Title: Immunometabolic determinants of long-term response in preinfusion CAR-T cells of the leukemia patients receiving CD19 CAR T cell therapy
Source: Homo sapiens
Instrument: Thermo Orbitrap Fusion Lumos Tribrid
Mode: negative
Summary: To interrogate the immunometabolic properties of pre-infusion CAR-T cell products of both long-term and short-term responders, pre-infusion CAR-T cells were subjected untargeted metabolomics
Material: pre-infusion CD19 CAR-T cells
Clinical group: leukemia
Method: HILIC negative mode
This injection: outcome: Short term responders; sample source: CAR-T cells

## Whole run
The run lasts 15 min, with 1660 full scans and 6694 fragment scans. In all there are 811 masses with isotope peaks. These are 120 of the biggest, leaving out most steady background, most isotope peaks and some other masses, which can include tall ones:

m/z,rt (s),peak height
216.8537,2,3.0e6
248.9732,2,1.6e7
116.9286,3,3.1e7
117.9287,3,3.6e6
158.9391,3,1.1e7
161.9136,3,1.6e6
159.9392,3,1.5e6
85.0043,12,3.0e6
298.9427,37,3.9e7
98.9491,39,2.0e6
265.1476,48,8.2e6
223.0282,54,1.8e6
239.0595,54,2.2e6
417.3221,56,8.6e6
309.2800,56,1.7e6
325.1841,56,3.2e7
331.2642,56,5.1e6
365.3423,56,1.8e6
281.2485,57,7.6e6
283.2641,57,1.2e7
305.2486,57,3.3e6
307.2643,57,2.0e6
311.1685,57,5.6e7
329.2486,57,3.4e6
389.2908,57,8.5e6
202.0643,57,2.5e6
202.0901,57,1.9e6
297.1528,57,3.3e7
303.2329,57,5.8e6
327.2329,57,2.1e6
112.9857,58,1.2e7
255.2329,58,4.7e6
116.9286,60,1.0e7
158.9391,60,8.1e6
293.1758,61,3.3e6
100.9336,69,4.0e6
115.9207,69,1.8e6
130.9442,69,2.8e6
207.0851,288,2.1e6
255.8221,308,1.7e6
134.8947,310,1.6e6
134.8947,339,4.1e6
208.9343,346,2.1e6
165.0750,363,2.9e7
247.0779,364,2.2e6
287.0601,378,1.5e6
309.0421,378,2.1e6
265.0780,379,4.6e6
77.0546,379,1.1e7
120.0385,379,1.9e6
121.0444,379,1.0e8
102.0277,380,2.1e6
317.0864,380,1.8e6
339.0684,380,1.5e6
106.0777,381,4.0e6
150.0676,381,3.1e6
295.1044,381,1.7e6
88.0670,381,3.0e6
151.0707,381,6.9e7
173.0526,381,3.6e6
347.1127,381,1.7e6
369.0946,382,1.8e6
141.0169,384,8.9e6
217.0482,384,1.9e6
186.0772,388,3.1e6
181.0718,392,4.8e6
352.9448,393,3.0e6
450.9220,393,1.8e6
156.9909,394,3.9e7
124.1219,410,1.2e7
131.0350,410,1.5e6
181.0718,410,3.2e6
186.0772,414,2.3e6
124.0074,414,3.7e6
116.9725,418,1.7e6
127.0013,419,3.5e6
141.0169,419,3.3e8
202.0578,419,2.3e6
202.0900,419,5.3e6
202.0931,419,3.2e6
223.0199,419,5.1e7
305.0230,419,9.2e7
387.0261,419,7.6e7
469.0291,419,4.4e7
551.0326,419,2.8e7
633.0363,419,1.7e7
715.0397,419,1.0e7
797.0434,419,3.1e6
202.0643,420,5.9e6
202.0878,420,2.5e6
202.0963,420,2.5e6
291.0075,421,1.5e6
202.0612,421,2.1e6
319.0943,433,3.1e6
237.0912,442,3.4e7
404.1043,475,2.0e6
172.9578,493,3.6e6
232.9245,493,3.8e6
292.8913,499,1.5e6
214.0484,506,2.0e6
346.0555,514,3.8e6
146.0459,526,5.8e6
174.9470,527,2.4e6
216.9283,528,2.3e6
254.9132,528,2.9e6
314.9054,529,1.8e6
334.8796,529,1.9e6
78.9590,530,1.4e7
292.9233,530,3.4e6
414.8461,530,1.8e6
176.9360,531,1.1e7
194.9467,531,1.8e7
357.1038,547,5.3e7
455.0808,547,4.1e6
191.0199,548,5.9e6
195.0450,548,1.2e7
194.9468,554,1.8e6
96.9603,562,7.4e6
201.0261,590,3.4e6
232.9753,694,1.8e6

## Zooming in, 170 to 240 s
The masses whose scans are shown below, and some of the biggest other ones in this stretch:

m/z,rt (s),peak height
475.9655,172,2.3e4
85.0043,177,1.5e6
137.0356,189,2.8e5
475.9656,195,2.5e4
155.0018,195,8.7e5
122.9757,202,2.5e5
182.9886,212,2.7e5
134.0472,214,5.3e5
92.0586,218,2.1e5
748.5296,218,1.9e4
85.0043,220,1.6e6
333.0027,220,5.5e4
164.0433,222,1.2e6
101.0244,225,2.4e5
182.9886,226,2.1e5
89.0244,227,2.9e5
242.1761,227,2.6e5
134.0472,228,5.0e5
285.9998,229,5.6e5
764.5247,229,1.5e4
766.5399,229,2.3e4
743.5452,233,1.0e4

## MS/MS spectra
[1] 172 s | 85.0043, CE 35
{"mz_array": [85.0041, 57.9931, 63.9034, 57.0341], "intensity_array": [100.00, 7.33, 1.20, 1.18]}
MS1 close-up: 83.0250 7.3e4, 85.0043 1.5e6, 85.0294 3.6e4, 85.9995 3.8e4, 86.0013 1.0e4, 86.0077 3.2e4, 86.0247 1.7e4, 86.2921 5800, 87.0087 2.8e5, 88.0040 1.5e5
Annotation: Likely formula C2H2N2O2 ([M-H]-, ion C2HN2O2-).
Candidates for C2H2N2O2 [M-H]-, with the chance of each: 1-cyano-N-hydroxyformamide, N#CC(=O)NO: 0.26; something else: 0.74
Peak formulas, by exact mass: 57.9931 = CNO2- (HCN lost); 85.0041 = precursor

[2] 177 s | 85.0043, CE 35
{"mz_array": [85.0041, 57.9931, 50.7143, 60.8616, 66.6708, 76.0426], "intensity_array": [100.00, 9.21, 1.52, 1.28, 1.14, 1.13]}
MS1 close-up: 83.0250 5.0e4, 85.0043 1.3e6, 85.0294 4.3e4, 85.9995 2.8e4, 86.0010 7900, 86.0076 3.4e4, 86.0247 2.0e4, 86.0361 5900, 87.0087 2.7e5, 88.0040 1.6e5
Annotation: Likely formula C2H2N2O2 ([M-H]-, ion C2HN2O2-). This scan alone may not settle the call.
Candidates for C2H2N2O2 [M-H]-, with the chance of each: 1-cyano-N-hydroxyformamide, N#CC(=O)NO: 0.43; Furoxan, [O-][n+]1ccno1: 0.06; something else: 0.51
Peak formulas, by exact mass: 57.9931 = CNO2- (HCN lost); 85.0041 = precursor

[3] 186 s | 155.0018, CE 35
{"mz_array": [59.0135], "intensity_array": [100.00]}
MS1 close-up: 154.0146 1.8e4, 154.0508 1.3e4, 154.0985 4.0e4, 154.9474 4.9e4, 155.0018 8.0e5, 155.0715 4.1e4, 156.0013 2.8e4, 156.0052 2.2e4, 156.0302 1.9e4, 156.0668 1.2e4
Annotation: Tentative composition C3H7O5S-. This spectrum alone may not be enough to confirm it.
Candidates for C3H8O5S [M-H]-, with the chance of each: LLQ, O=S(=O)(O)CC(O)CO: 0.45; 2,2-dihydroxypropane-1-sulfonic acid, CC(O)(O)CS(=O)(=O)O: 0.03; something else: 0.52
Peak formulas, by exact mass: 59.0135 = C2H3O2- (CH4O3S lost)

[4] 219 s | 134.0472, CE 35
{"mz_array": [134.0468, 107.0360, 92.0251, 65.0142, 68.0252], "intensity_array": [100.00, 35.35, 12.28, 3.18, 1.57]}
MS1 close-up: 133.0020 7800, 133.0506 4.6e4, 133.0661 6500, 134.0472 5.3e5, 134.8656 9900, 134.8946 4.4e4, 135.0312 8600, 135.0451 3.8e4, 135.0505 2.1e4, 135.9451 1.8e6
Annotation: Adenine, Nc1nc[nH]c2ncnc1-2; C5H5N5, [M-H]-. No standard was run.
Candidates for C5H5N5 [M-H]-, with the chance of each: Adenine, Nc1nc[nH]c2ncnc1-2: 0.95; something else: 0.05
Peak formulas, by exact mass: 65.0142 = C3HN2- (C2H3N3 lost); 92.0251 = C4H2N3- (CH2N2 lost); 107.0360 = C4H3N4- (HCN lost); 134.0468 = precursor

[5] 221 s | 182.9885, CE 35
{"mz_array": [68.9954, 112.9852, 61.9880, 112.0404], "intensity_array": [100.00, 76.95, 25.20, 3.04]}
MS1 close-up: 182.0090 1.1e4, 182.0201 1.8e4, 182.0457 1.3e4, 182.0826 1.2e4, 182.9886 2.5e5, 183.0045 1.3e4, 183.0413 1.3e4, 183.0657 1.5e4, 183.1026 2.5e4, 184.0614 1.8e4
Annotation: The ion is C3HF6O2-.
Peak formulas, by exact mass: 68.9954 = CF3-; 112.9852 = C2F3O2- (CHF3 lost)

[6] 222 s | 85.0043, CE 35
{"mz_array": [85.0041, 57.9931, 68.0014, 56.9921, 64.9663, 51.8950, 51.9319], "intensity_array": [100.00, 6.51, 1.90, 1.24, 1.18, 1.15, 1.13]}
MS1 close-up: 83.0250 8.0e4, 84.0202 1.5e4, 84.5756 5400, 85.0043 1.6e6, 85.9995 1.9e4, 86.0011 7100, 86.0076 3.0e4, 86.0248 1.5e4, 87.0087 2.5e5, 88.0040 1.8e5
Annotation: Likely formula C2H2N2O2 ([M-H]-, ion C2HN2O2-).
Candidates for C2H2N2O2 [M-H]-, with the chance of each: 1-cyano-N-hydroxyformamide, N#CC(=O)NO: 0.29; Furoxan, [O-][n+]1ccno1: 0.09; 2-nitroacetonitrile, N#CC[N+](=O)[O-]: 0.04; something else: 0.58
Peak formulas, by exact mass: 57.9931 = CNO2- (HCN lost); 68.0014 = C2N2O-•; 85.0041 = precursor

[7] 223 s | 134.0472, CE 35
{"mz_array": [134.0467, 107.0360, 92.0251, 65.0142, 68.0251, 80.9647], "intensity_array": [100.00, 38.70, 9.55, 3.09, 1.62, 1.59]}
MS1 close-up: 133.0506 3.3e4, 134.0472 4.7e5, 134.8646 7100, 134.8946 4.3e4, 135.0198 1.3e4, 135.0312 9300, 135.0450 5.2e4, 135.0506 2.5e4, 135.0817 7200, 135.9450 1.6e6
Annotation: C5H5N5, seen as [M-H]-. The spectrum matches Adenine, Nc1ncnc2[nH]cnc12 (MSI level 2).
Peak formulas, by exact mass: 65.0142 = C3HN2- (C2H3N3 lost); 92.0251 = C4H2N3- (CH2N2 lost); 107.0360 = C4H3N4- (HCN lost); 134.0467 = precursor

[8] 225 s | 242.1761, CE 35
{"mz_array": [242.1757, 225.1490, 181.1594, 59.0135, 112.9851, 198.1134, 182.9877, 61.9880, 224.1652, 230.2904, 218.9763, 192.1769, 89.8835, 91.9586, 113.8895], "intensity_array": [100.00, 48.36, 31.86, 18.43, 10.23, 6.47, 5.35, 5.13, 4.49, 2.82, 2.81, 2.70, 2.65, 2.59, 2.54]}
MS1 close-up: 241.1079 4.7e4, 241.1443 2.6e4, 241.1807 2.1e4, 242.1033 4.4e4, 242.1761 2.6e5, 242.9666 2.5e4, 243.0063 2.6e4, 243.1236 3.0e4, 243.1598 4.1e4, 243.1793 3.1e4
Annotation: The ion is C13H24NO3-.
Peak formulas, by exact mass: 59.0135 = C2H3O2-; 181.1594 = C12H21O- (CH3NO2 lost); 198.1134 = C10H16NO3- (C3H8 lost); 224.1652 = C13H22NO2- (H2O lost); 225.1490 = C13H21O3- (NH3 lost); 242.1757 = precursor

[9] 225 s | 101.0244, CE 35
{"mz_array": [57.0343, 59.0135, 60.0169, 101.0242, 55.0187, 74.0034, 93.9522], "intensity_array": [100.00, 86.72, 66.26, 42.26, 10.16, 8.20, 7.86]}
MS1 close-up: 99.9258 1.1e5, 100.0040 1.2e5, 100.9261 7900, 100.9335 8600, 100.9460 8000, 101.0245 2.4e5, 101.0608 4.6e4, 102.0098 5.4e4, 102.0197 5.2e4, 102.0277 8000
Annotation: The ion is C4H5O3-.
Peak formulas, by exact mass: 55.0187 = C3H3O- (CH2O2 lost); 57.0343 = C3H5O- (CO2 lost); 59.0135 = C2H3O2- (C2H2O lost); 101.0242 = precursor

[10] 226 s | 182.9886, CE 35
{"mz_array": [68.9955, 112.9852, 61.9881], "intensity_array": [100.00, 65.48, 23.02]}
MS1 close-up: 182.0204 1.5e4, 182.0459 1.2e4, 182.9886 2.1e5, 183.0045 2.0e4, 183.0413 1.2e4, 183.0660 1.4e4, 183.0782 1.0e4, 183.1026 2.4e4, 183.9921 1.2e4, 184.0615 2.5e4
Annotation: The ion is C3HF6O2-.
Peak formulas, by exact mass: 68.9955 = CF3-; 112.9852 = C2F3O2- (CHF3 lost)

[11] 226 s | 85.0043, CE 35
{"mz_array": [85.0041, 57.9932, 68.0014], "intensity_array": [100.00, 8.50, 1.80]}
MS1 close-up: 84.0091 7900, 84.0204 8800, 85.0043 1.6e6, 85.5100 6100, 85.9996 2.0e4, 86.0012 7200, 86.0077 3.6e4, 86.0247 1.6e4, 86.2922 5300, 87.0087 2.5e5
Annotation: Likely formula C2H2N2O2 ([M-H]-, ion C2HN2O2-).
Candidates for C2H2N2O2 [M-H]-, with the chance of each: 1-cyano-N-hydroxyformamide, N#CC(=O)NO: 0.50; Furoxan, [O-][n+]1ccno1: 0.07; something else: 0.43
Peak formulas, by exact mass: 57.9932 = CNO2- (HCN lost); 68.0014 = C2N2O-•; 85.0041 = precursor

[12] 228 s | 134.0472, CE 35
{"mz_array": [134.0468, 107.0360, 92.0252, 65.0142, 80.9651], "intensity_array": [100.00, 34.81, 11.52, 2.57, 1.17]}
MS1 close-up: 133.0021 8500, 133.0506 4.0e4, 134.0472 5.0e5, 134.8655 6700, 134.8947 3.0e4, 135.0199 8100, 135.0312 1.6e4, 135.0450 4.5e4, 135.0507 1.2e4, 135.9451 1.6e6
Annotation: Adenine, Nc1nc[nH]c2ncnc1-2; C5H5N5, [M-H]-. No standard was run.
Candidates for C5H5N5 [M-H]-, with the chance of each: Adenine, Nc1nc[nH]c2ncnc1-2: 0.95; something else: 0.05
Peak formulas, by exact mass: 65.0142 = C3HN2- (C2H3N3 lost); 92.0252 = C4H2N3- (CH2N2 lost); 107.0360 = C4H3N4- (HCN lost); 134.0468 = precursor

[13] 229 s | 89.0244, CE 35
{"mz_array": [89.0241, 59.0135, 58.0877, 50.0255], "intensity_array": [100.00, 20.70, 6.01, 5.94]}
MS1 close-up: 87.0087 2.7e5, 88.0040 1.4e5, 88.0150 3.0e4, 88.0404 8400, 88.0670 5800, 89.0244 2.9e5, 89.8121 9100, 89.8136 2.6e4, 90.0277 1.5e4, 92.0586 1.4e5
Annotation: Likely formula C3H6O3 ([M-H]-, ion C3H5O3-).
Candidates for C3H6O3 [M-H]-, with the chance of each: 3-hydroxypropionic acid, O=C(O)CCO: 0.36; 3-(hydroxymethyl)oxiran-2-ol, OCC1OC1O: 0.11; Methoxyacetic acid, COCC(=O)O: 0.09; something else: 0.44
Peak formulas, by exact mass: 59.0135 = C2H3O2- (CH2O lost); 89.0241 = precursor

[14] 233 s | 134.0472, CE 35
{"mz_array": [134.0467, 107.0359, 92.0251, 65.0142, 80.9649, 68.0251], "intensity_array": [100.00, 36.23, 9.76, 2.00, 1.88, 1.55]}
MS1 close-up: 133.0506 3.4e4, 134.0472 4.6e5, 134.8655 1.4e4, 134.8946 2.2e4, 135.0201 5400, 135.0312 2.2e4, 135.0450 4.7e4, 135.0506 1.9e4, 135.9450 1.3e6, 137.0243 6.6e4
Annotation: Adenine, Nc1nc[nH]c2ncnc1-2; C5H5N5, [M-H]-. No standard was run.
Candidates for C5H5N5 [M-H]-, with the chance of each: Adenine, Nc1nc[nH]c2ncnc1-2: 0.95; something else: 0.05
Peak formulas, by exact mass: 65.0142 = C3HN2- (C2H3N3 lost); 92.0251 = C4H2N3- (CH2N2 lost); 107.0359 = C4H3N4- (HCN lost); 134.0467 = precursor

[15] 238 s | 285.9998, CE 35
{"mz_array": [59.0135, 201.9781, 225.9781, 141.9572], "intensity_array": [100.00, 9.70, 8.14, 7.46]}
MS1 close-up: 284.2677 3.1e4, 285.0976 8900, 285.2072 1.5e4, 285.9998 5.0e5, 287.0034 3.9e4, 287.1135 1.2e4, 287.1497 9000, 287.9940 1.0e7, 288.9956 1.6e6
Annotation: Candidate ion formulas, none certain: C5H10N3O7P2- 0.11. Fragments with one fitting formula: 59.0135 C2H3O2-.

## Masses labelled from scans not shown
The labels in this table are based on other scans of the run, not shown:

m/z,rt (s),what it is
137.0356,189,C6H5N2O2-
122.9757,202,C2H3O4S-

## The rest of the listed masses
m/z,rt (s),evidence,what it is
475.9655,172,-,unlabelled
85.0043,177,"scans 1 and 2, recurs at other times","probably C2H2N2O2 [M-H]- (perhaps background, or a peak's tail)"
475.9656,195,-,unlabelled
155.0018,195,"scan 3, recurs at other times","tentatively C3H7O5S- (perhaps background, or a peak's tail)"
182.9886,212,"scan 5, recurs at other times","C3HF6O2- (perhaps background, or a peak's tail)"
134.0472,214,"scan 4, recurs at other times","Adenine, C5H5N5 [M-H]- (perhaps background, or a peak's tail)"
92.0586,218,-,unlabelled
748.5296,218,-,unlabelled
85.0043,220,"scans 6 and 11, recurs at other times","probably C2H2N2O2 [M-H]- (perhaps background, or a peak's tail)"
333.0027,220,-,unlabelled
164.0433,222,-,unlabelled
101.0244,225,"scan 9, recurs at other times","C4H5O3- (perhaps background, or a peak's tail)"
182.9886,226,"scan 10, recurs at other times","C3HF6O2- (perhaps background, or a peak's tail)"
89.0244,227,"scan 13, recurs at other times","probably C3H6O3 [M-H]- (perhaps background, or a peak's tail)"
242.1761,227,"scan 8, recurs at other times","C13H24NO3- (perhaps background, or a peak's tail)"
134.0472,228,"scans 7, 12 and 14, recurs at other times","putatively Adenine, C5H5N5 [M-H]- (perhaps background, or a peak's tail)"
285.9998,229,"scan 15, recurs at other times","unlabelled (perhaps background, or a peak's tail)"
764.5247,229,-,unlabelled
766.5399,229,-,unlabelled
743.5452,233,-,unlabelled